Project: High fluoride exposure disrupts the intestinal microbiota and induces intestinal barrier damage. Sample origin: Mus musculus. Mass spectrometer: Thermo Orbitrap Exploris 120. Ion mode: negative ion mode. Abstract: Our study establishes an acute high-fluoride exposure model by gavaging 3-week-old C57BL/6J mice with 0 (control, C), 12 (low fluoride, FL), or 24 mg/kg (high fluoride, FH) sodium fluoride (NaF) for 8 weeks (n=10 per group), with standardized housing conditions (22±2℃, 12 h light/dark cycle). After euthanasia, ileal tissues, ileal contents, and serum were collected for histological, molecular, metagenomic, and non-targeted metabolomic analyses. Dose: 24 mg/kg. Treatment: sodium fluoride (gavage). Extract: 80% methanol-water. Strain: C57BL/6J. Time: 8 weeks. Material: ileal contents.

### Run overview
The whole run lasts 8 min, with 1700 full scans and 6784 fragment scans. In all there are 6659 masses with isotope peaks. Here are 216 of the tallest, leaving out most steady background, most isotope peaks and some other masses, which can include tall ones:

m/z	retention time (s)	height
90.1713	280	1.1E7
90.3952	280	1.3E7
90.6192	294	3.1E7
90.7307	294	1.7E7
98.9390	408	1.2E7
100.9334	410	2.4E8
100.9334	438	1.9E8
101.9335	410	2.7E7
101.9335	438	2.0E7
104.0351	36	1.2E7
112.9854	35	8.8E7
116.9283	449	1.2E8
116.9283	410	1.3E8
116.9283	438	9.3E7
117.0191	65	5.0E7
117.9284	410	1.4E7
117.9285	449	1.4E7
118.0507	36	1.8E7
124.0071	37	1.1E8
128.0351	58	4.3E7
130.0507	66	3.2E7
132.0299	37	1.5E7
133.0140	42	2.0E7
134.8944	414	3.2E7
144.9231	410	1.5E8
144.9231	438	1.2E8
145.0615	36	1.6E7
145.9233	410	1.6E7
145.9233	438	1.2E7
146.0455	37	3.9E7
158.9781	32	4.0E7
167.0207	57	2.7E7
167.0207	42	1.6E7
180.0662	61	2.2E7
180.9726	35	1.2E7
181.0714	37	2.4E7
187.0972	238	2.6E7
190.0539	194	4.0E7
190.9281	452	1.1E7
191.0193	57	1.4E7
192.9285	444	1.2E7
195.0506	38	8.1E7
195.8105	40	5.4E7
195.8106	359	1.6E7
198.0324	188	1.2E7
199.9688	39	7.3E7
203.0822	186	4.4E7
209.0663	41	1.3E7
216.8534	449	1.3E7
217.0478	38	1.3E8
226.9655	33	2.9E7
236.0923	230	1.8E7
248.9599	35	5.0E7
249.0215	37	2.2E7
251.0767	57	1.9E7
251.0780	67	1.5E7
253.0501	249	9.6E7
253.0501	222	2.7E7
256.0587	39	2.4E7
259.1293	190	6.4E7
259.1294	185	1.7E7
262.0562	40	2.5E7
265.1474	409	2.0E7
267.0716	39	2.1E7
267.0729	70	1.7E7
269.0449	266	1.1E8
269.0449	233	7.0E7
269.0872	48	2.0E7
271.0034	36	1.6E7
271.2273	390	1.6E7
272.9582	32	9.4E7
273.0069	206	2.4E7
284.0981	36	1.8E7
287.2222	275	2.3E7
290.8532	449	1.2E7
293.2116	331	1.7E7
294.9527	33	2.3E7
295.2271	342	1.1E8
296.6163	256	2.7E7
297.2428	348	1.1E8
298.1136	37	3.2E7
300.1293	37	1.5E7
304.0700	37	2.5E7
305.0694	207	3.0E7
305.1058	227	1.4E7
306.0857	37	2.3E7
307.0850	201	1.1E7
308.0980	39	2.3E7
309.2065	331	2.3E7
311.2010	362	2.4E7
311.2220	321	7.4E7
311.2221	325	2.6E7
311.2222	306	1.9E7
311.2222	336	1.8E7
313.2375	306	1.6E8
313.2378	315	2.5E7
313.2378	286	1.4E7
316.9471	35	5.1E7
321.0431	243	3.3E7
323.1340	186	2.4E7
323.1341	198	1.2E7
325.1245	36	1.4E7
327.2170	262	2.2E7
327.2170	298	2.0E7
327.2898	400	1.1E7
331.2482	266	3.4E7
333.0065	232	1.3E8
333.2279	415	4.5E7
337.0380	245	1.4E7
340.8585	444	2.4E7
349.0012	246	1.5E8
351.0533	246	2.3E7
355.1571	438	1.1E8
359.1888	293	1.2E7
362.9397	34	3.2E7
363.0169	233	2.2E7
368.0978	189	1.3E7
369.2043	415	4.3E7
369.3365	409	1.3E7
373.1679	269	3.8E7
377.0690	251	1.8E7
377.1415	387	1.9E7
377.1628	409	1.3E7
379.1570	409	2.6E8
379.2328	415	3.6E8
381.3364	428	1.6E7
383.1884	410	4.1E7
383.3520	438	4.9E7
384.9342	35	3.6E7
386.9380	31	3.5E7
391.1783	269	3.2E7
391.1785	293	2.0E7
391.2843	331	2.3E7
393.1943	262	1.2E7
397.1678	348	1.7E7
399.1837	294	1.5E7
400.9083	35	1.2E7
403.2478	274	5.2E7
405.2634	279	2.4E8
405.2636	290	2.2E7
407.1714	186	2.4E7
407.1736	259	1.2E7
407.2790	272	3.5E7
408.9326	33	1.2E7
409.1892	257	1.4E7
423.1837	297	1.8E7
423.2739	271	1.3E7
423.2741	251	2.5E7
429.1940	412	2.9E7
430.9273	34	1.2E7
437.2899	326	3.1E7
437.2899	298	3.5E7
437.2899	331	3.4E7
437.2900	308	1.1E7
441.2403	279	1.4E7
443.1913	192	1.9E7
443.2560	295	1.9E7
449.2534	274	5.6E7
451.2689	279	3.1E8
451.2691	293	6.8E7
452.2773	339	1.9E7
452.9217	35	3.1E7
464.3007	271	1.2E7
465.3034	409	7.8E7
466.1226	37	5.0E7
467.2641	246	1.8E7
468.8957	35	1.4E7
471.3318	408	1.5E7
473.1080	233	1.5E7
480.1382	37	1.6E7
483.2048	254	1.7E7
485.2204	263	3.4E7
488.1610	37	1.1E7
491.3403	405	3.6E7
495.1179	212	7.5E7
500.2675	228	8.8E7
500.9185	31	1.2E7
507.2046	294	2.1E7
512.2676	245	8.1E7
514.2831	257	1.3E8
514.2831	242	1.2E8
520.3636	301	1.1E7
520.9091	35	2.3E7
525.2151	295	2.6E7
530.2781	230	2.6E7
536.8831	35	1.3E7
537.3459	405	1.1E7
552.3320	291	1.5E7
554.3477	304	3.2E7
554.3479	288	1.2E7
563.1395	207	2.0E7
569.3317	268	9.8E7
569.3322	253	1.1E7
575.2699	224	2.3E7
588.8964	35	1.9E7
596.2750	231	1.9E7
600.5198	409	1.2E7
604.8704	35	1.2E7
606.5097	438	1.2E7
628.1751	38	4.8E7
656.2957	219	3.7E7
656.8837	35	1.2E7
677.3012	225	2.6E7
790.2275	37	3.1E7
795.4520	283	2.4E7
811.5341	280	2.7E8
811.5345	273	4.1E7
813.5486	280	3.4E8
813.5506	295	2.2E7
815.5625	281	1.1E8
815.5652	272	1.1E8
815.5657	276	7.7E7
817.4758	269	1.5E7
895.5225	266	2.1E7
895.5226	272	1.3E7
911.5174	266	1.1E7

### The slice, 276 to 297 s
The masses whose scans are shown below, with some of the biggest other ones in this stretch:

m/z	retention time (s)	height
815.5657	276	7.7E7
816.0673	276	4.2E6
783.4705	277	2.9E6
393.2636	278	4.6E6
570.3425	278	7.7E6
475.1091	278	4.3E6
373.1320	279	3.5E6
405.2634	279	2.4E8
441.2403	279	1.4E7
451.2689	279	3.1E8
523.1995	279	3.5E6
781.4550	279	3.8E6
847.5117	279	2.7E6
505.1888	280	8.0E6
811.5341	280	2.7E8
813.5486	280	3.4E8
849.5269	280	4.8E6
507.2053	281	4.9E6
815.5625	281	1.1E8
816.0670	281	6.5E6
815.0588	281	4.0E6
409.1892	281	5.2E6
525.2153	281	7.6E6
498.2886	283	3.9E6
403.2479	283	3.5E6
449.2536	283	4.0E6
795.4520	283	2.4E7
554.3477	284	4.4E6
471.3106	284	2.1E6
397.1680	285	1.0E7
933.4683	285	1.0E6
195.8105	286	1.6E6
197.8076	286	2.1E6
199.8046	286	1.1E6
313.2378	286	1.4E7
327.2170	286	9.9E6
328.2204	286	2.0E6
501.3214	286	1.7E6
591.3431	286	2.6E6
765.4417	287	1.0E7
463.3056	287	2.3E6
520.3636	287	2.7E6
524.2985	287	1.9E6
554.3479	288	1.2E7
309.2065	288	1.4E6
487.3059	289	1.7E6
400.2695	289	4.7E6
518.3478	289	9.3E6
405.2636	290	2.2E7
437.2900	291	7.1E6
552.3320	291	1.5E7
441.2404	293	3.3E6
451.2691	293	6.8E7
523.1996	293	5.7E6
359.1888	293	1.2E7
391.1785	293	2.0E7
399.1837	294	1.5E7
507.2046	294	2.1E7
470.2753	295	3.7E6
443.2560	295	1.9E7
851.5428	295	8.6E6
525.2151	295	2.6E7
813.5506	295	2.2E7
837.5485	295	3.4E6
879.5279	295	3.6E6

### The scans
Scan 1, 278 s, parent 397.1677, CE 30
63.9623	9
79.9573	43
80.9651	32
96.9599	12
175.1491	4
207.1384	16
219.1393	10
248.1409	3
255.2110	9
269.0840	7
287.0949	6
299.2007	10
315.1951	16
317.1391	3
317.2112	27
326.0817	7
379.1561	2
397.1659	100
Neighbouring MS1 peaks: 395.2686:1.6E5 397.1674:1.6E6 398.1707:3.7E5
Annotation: Ion C20H29O6S-, likely [M-H]- of C20H30O6S; structure open. Estimated probability 0.98.
Fragment ions:
397.1659 C20H29O6S- precursor
326.0817 C15H18O6S-•
317.2112 C20H29O3- (SO3 lost)
317.1391 C18H21O5-
315.1951 C20H27O3- (H2O3S lost)
299.2007 C20H27O2- (H2O4S lost)
287.0949 C13H19O5S-
269.0840 C13H17O4S-
255.2110 C19H27-
219.1393 C14H19O2-
207.1384 C13H19O2-
175.1491 C13H19-
96.9599 HO4S-
80.9651 HO3S-

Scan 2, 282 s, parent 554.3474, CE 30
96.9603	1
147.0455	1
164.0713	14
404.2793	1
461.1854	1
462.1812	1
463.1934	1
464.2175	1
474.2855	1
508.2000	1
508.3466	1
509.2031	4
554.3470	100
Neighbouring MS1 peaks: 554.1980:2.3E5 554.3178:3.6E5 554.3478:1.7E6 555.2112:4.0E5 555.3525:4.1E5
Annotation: Likely Phe-CA, CC(CCC(=O)NC(Cc1ccccc1)C(=O)O)C1CCC2C3C(O)CC4CC(O)CCC4(C)C3CC(O)C12C or a close isomer (C33H49NO6, [M-H]-). Estimated probability 0.87. Class: Steroids and steroid derivatives.
Fragment ions:
554.3470 C33H48NO6- precursor
474.2855 C27H40NO6- (C6H8 lost)
404.2793 C24H38NO4-
164.0713 C9H10NO2-
147.0455 C9H7O2-
Structure candidates for C33H49NO6 [M-H]-, most likely first:
Phe-CA, CC(CCC(=O)NC(Cc1ccccc1)C(=O)O)C1CCC2C3C(O)CC4CC(O)CCC4(C)C3CC(O)C12C 0.12
something else 0.88

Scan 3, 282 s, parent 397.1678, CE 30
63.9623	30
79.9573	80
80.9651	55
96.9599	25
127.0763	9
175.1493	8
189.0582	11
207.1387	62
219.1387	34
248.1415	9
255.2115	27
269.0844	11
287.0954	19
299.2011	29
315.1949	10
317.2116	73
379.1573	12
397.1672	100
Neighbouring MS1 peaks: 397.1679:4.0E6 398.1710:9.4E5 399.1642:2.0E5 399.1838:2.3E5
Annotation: Ion C20H29O6S-, likely [M-H]- of C20H30O6S; structure open. Estimated probability 0.99.
Fragment ions:
397.1672 C20H29O6S- precursor
379.1573 C20H27O5S- (H2O lost)
317.2116 C20H29O3- (SO3 lost)
299.2011 C20H27O2- (H2O4S lost)
287.0954 C13H19O5S-
269.0844 C13H17O4S-
255.2115 C19H27-
248.1415 C15H20O3-•
219.1387 C14H19O2-
207.1387 C13H19O2-
189.0582 C8H13O3S-
175.1493 C13H19-
127.0763 C7H11O2-
96.9599 HO4S-
80.9651 HO3S-

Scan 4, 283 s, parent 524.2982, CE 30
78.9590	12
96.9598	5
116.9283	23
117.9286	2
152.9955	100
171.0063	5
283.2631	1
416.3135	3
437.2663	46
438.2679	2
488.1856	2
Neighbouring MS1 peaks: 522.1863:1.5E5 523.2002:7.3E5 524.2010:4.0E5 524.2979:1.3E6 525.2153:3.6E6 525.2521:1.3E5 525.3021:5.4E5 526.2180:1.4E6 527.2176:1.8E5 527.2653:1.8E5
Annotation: C24H48NO9P, seen as [M-H]-: LPS 18:0. The spectrum gives chain length, not branching or attachment site.
Fragment ions:
437.2663 C21H42O7P- (C3H5NO2 lost)
283.2631 C18H35O2-
171.0063 C3H8O6P-
152.9955 C3H6O5P-
78.9590 O3P-

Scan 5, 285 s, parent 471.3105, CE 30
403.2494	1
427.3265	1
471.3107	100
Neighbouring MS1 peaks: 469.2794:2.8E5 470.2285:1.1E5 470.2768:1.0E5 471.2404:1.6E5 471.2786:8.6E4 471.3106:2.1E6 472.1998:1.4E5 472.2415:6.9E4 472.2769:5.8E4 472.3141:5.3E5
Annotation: Best ion formula, uncertain: C29H43O5-. This scan alone may not settle the call.

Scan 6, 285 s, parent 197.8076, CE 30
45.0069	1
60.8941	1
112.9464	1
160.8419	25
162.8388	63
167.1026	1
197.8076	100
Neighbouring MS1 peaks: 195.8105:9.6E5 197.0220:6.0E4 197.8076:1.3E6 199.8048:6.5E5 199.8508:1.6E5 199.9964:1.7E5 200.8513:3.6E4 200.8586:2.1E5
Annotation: Reads as inorganic or metal-containing ion. Estimated probability 0.65.

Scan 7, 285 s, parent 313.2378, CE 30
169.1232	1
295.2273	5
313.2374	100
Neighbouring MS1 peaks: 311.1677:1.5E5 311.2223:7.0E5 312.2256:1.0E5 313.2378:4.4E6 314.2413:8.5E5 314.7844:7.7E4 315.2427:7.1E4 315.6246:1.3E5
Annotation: A weak lead: FA 18:1;O2, C18H34O4, [M-H]-. This scan alone may not settle the call. Estimated probability 0.62.
Fragment ions:
313.2374 C18H33O4- precursor
295.2273 C18H31O3- (H2O lost)
169.1232 C10H17O2-

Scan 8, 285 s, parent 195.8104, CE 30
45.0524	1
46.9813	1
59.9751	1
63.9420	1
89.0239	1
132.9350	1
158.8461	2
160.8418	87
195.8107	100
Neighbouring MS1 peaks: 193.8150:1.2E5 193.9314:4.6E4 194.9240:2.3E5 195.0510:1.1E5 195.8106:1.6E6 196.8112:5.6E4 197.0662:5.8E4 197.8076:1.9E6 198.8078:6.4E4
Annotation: Reads as inorganic or metal-containing ion. This scan alone may not settle the call. Estimated probability 0.78.

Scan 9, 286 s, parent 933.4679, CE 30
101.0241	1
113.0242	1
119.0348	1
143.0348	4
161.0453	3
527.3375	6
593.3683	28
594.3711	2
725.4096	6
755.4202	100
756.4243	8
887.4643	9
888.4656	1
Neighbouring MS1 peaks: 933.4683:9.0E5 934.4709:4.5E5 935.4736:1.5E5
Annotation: Composition C45H73O20-; not identified further. Estimated probability 0.99.
Fragment ions:
887.4643 C44H71O18- (CH2O2 lost)
755.4202 C39H63O14-
725.4096 C38H61O13-
593.3683 C33H53O9-
527.3375 C32H47O6-

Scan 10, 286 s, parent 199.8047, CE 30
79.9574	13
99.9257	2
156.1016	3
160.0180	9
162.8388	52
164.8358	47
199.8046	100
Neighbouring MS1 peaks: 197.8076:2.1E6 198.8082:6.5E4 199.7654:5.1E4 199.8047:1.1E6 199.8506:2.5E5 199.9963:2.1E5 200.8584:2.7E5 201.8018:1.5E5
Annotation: Reads as inorganic or metal-containing ion. Estimated probability 0.80.

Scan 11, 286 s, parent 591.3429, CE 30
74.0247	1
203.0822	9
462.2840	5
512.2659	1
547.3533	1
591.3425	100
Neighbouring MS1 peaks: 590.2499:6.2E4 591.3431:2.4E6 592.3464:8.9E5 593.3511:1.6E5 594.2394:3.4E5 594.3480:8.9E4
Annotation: Ion C35H47N2O6-, likely [M-H]- of C35H48N2O6; structure open. Estimated probability 0.99.
Fragment ions:
591.3425 C35H47N2O6- precursor
547.3533 C34H47N2O4- (CO2 lost)
462.2840 C26H40NO6-
203.0822 C11H11N2O2-
74.0247 C2H4NO2-
Structure candidates for C35H48N2O6 [M-H]-, most likely first:
CC(CCC(=O)NC(Cc1c[nH]c2ccccc12)C(=O)O)C1CCC2C3C(O)CC4CC(O)CCC4(C)C3CC(=O)C12C (in silico) 0.10
CC(CCC(=O)NC(Cc1c[nH]c2ccccc12)C(=O)O)C1CCC2C3C(=O)C(O)C4CC(O)CCC4(C)C3CCC12C (in silico) 0.03
something else 0.87

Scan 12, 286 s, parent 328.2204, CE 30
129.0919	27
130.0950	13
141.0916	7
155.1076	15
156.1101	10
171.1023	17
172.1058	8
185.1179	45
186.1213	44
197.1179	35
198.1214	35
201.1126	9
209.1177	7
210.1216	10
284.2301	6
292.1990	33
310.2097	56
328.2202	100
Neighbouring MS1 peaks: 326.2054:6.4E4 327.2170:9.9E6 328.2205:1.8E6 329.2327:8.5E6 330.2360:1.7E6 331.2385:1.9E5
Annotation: Composition C18H31O5-; not identified further. The selected precursor is its M+1 isotope peak.

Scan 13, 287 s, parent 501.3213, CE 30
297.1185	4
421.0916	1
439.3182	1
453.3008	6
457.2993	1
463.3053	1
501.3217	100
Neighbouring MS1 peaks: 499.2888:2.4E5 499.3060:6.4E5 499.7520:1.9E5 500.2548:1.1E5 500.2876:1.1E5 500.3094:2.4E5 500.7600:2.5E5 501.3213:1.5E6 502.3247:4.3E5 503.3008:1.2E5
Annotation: Composition C30H45O6-; not identified further.

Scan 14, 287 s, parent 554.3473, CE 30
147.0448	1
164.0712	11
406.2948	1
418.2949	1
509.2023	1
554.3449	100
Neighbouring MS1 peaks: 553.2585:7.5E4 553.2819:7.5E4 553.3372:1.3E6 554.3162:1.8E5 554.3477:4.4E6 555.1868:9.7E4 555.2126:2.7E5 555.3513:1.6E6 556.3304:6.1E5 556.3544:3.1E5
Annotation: Likely Phe-CA, CC(CCC(=O)NC(Cc1ccccc1)C(=O)O)C1CCC2C3C(O)CC4CC(O)CCC4(C)C3CC(O)C12C or a close isomer (C33H49NO6, [M-H]-). Estimated probability 0.87.
Fragment ions:
554.3449 C33H48NO6- precursor
418.2949 C25H40NO4-
406.2948 C24H40NO4-
164.0712 C9H10NO2-
147.0448 C9H7O2-
Structure candidates for C33H49NO6 [M-H]-, most likely first:
Phe-CA, CC(CCC(=O)NC(Cc1ccccc1)C(=O)O)C1CCC2C3C(O)CC4CC(O)CCC4(C)C3CC(O)C12C 0.14
something else 0.86

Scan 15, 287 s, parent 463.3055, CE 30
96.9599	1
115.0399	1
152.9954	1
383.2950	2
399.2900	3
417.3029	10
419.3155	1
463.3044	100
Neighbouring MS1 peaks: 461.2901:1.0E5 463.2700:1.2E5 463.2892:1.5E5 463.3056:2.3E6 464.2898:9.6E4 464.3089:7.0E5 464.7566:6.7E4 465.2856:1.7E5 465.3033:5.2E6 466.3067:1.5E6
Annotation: Composition C27H43O6-; not identified further. This scan alone may not settle the call.

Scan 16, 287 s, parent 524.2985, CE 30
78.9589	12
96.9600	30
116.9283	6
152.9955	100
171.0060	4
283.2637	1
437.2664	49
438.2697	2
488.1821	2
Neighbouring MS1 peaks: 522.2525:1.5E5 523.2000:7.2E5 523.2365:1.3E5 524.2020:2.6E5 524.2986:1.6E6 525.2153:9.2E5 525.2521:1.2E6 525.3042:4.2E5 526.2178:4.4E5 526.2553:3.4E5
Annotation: LPS 18:0, C24H48NO9P, [M-H]- (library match).
Fragment ions:
437.2664 C21H42O7P- (C3H5NO2 lost)
283.2637 C18H35O2-
171.0060 C3H8O6P-
152.9955 C3H6O5P-
78.9589 O3P-

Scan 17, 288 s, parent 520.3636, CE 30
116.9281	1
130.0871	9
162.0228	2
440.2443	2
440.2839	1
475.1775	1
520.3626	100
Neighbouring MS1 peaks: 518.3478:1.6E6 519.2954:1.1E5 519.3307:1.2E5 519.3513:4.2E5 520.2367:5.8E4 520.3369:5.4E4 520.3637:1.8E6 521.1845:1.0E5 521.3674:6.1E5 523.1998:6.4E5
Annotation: Ion C30H50NO6-, likely [M-H]- of C30H51NO6; structure open. Estimated probability 0.94. Class: Steroids and steroid derivatives.
Fragment ions:
520.3626 C30H50NO6- precursor
130.0871 C6H12NO2-
Structure candidates for C30H51NO6 [M-H]-, most likely first:
Leucocholic acid, CC(C)CC(NC(=O)CCC(C)C1CCC2C3C(O)CC4CC(O)CCC4(C)C3CC(O)C12C)C(=O)O 0.18
CC(C)CC(NC(=O)CCC(C)C1CCC2C3C(O)C(O)C4CC(O)CCC4(C)C3CCC12C)C(=O)O (in silico) 0.04
CC(CCC(=O)NCCCCCC(=O)O)C1CCC2C3C(O)CC4CC(O)CCC4(C)C3CC(O)C12C 0.03
Ile-CA, CCC(C)C(NC(=O)CCC(C)C1CCC2C3C(O)CC4CC(O)CCC4(C)C3CC(O)C12C)C(=O)O 0.03
something else 0.72

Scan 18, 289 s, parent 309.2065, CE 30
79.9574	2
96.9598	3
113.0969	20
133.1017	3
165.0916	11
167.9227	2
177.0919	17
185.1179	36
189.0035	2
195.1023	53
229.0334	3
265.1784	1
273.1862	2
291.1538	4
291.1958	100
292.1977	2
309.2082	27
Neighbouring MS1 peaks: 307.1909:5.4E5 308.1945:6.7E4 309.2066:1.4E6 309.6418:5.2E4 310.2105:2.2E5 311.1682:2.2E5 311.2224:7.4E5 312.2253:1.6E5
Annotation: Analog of 13,14-dihydro-15-keto Prostaglandin E1 (CCCCCC(=O)CCC1C(O)CC(=O)C1CCCCCCC(=O)O); mass difference -44.0262, -C2H4O. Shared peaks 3, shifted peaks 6. Formula C18H30O4, [M-H]-. Treat the relationship as a lead only.
Fragment ions:
309.2082 C18H29O4- precursor
291.1958 C18H27O3- (H2O lost)
273.1862 C18H25O2- (2 H2O lost)
195.1023 C11H15O3-
185.1179 C10H17O3-
177.0919 C11H13O2-
165.0916 C10H13O2-
133.1017 C10H13-
113.0969 C7H13O-

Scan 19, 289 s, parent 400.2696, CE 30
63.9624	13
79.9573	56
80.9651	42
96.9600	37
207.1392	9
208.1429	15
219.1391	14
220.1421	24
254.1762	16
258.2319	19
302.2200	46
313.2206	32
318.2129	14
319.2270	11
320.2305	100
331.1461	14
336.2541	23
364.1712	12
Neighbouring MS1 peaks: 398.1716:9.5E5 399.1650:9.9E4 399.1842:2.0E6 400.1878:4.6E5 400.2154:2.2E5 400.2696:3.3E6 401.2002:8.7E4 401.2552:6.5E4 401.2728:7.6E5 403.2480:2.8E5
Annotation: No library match. No confident formula. Neutral losses: CH2O2 + H2O to 336.2541.

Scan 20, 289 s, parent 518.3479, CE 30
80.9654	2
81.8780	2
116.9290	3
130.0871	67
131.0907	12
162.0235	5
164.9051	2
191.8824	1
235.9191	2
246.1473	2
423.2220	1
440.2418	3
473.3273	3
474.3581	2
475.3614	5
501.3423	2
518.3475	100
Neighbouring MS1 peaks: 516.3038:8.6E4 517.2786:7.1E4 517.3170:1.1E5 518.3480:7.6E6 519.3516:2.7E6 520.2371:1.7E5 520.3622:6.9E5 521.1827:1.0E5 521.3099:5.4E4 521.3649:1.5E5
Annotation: Ion C30H48NO6-, likely [M-H]- of C30H49NO6; structure open. Estimated probability 0.82. Class: Steroids and steroid derivatives.
Fragment ions:
518.3475 C30H48NO6- precursor
130.0871 C6H12NO2-

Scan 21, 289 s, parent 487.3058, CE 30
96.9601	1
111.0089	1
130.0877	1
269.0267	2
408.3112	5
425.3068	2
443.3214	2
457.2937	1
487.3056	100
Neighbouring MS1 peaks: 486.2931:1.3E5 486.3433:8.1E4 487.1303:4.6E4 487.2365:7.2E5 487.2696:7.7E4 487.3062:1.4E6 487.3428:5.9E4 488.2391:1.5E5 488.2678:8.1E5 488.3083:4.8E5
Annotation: Composition C29H43O6-; not identified further. This scan alone may not settle the call.

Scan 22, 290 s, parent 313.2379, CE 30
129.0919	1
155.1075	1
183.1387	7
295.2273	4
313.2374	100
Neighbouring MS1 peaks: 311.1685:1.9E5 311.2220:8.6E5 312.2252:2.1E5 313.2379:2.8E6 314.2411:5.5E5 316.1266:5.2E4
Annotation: Composition C18H33O4-; not identified further. Estimated probability 1.00. Class: Fatty Acyls. May be an in-source fragment.
Fragment ions:
313.2374 C18H33O4- precursor
295.2273 C18H31O3- (H2O lost)
183.1387 C11H19O2-
155.1075 C9H15O2-
129.0919 C7H13O2-

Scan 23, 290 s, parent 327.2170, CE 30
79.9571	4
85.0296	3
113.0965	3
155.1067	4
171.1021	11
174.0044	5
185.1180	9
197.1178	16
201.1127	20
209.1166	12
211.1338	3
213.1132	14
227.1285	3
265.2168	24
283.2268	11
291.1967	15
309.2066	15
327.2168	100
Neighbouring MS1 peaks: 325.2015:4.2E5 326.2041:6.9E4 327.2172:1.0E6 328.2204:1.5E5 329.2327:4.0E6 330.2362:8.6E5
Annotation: Composition C18H31O5-; not identified further. Estimated probability 1.00.
Fragment ions:
327.2168 C18H31O5- precursor
309.2066 C18H29O4- (H2O lost)
291.1967 C18H27O3- (2 H2O lost)
283.2268 C17H31O3- (CO2 lost)
265.2168 C17H29O2- (CH2O3 lost)
227.1285 C12H19O4-
213.1132 C11H17O4-
211.1338 C12H19O3-
201.1127 C10H17O4-
197.1178 C11H17O3-
185.1180 C10H17O3-
171.1021 C9H15O3-
155.1067 C9H15O2-
113.0965 C7H13O-
85.0296 C4H5O2-

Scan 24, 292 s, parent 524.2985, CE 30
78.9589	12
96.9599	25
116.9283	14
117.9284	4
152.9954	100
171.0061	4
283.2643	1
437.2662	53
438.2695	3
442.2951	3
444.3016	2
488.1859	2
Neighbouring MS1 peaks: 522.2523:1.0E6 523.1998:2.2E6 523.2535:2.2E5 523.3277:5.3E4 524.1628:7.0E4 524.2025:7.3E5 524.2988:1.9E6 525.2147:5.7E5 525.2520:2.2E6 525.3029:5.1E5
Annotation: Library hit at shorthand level: LPS 18:0 | C24H48NO9P | [M-H]-. The spectrum gives chain length, not branching or attachment site.
Fragment ions:
437.2662 C21H42O7P- (C3H5NO2 lost)
283.2643 C18H35O2-
171.0061 C3H8O6P-
152.9954 C3H6O5P-
78.9589 O3P-

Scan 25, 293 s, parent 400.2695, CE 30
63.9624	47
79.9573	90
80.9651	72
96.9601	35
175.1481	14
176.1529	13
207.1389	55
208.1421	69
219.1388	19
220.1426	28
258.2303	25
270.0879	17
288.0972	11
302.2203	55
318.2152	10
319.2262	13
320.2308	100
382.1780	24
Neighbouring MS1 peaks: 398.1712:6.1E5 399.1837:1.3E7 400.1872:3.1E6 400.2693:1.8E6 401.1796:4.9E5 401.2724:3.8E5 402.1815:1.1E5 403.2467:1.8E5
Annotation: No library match. No confident formula. The spectrum may be mixed.

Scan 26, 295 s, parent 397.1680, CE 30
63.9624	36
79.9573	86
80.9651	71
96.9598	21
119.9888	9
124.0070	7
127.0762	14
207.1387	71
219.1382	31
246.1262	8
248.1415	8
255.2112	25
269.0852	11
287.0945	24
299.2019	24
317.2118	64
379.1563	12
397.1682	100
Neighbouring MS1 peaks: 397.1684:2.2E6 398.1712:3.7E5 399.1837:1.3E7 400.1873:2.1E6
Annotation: Ion C20H29O6S-, likely [M-H]- of C20H30O6S; structure open. Estimated probability 0.99.
Fragment ions:
397.1682 C20H29O6S- precursor
317.2118 C20H29O3- (SO3 lost)
299.2019 C20H27O2- (H2O4S lost)
287.0945 C13H19O5S-
269.0852 C13H17O4S-
255.2112 C19H27-
219.1382 C14H19O2-
207.1387 C13H19O2-
127.0762 C7H11O2-
96.9598 HO4S-
80.9651 HO3S-

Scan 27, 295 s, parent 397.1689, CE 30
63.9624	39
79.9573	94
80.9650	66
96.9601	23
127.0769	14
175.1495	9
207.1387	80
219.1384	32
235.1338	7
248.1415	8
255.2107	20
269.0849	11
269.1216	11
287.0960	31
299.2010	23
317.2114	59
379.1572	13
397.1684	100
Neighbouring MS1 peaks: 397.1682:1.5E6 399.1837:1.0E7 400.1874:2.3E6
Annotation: Ion C20H29O6S-, likely [M-H]- of C20H30O6S; structure open. Estimated probability 0.99.
Fragment ions:
397.1684 C20H29O6S- precursor
379.1572 C20H27O5S- (H2O lost)
317.2114 C20H29O3- (SO3 lost)
299.2010 C20H27O2- (H2O4S lost)
287.0960 C13H19O5S-
269.1216 C14H21O3S-
269.0849 C13H17O4S-
255.2107 C19H27-
235.1338 C14H19O3-
219.1384 C14H19O2-
207.1387 C13H19O2-
175.1495 C13H19-
127.0769 C7H11O2-
96.9601 HO4S-
80.9650 HO3S-

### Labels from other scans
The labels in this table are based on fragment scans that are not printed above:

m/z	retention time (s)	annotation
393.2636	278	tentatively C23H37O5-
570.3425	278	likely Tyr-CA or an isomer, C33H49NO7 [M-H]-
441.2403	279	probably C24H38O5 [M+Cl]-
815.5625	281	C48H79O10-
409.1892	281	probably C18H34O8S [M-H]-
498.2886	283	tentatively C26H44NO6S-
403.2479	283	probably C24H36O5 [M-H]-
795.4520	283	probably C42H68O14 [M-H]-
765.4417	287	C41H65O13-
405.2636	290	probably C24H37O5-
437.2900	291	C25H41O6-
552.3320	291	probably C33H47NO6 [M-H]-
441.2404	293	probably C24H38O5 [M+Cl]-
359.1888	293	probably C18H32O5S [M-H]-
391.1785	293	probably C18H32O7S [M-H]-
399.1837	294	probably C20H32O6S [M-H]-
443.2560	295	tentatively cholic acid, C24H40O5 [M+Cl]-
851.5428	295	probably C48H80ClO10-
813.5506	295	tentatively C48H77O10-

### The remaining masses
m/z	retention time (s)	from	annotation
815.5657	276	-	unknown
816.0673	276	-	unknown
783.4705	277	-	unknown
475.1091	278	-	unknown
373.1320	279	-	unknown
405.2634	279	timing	probably [M-H]- of the molecule that gives 441.2403 (C24H38O5)
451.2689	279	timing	probably [M+HCOO]- of the molecule that gives 441.2403 (C24H38O5)
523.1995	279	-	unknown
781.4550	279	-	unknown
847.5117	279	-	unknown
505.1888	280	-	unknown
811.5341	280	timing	probably [2M-H]- of the molecule that gives 441.2403 (C24H38O5)
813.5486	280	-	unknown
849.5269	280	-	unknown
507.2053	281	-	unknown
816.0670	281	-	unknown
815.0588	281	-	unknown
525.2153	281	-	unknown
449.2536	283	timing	probably [M+HCOO]- of the molecule that gives 403.2479 (C24H36O5)
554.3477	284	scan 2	likely Phe-CA or an isomer, C33H49NO6 [M-H]-
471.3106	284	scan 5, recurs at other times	tentatively C29H43O5- (perhaps background, or a peak's tail)
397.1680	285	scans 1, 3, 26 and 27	probably C20H30O6S [M-H]-
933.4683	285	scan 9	C45H73O20-
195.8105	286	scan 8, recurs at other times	probably an inorganic or metal-containing ion (perhaps background, or a peak's tail)
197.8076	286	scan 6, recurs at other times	probably an inorganic or metal-containing ion (perhaps background, or a peak's tail)
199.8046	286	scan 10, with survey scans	probably an isotope peak of 197.8076
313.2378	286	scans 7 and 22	tentatively FA 18:1;O2, C18H34O4 [M-H]-
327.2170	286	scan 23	C18H31O5-
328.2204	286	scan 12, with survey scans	probably an isotope peak of 327.2170
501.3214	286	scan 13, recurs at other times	probably C30H45O6- (perhaps background, or a peak's tail)
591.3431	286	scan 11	probably C35H48N2O6 [M-H]-
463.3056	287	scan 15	probably C27H43O6-
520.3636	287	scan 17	probably C30H51NO6 [M-H]-
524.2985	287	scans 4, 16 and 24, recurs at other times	putatively LPS 18:0, C24H48NO9P [M-H]- (perhaps background, or a peak's tail)
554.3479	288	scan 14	likely Phe-CA or an isomer, C33H49NO6 [M-H]-
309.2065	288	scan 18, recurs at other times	probably C18H30O4 [M-H]- (perhaps background, or a peak's tail)
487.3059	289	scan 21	probably C29H43O6-
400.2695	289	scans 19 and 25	unknown
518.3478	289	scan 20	probably C30H49NO6 [M-H]-
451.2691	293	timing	probably [M+HCOO]- of the molecule that gives 441.2404 (C24H38O5)
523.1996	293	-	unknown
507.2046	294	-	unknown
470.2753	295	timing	probably [M+NO3]- of the molecule that gives 443.2560 (tentatively cholic acid)
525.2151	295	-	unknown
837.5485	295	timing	probably [2M+Na-2H]- of the molecule that gives 443.2560 (tentatively cholic acid)
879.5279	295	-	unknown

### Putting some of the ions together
- At 279 s, 4 masses probably come from one molecule, C24H38O5: 441.2403 [M+Cl]-, 405.2634 [M-H]-, 451.2689 [M+HCOO]- and 811.5341 [2M-H]-.
- At 283 s, 2 masses probably come from one molecule, C24H36O5: 403.2479 [M-H]- and 449.2536 [M+HCOO]-.
- At 293 s, 2 masses probably come from one molecule, C24H38O5: 441.2404 [M+Cl]- and 451.2691 [M+HCOO]-.
- At 295 s, 3 masses probably come from one molecule, tentatively cholic acid (C24H40O5): 443.2560 [M+Cl]-, 470.2753 [M+NO3]- and 837.5485 [2M+Na-2H]-.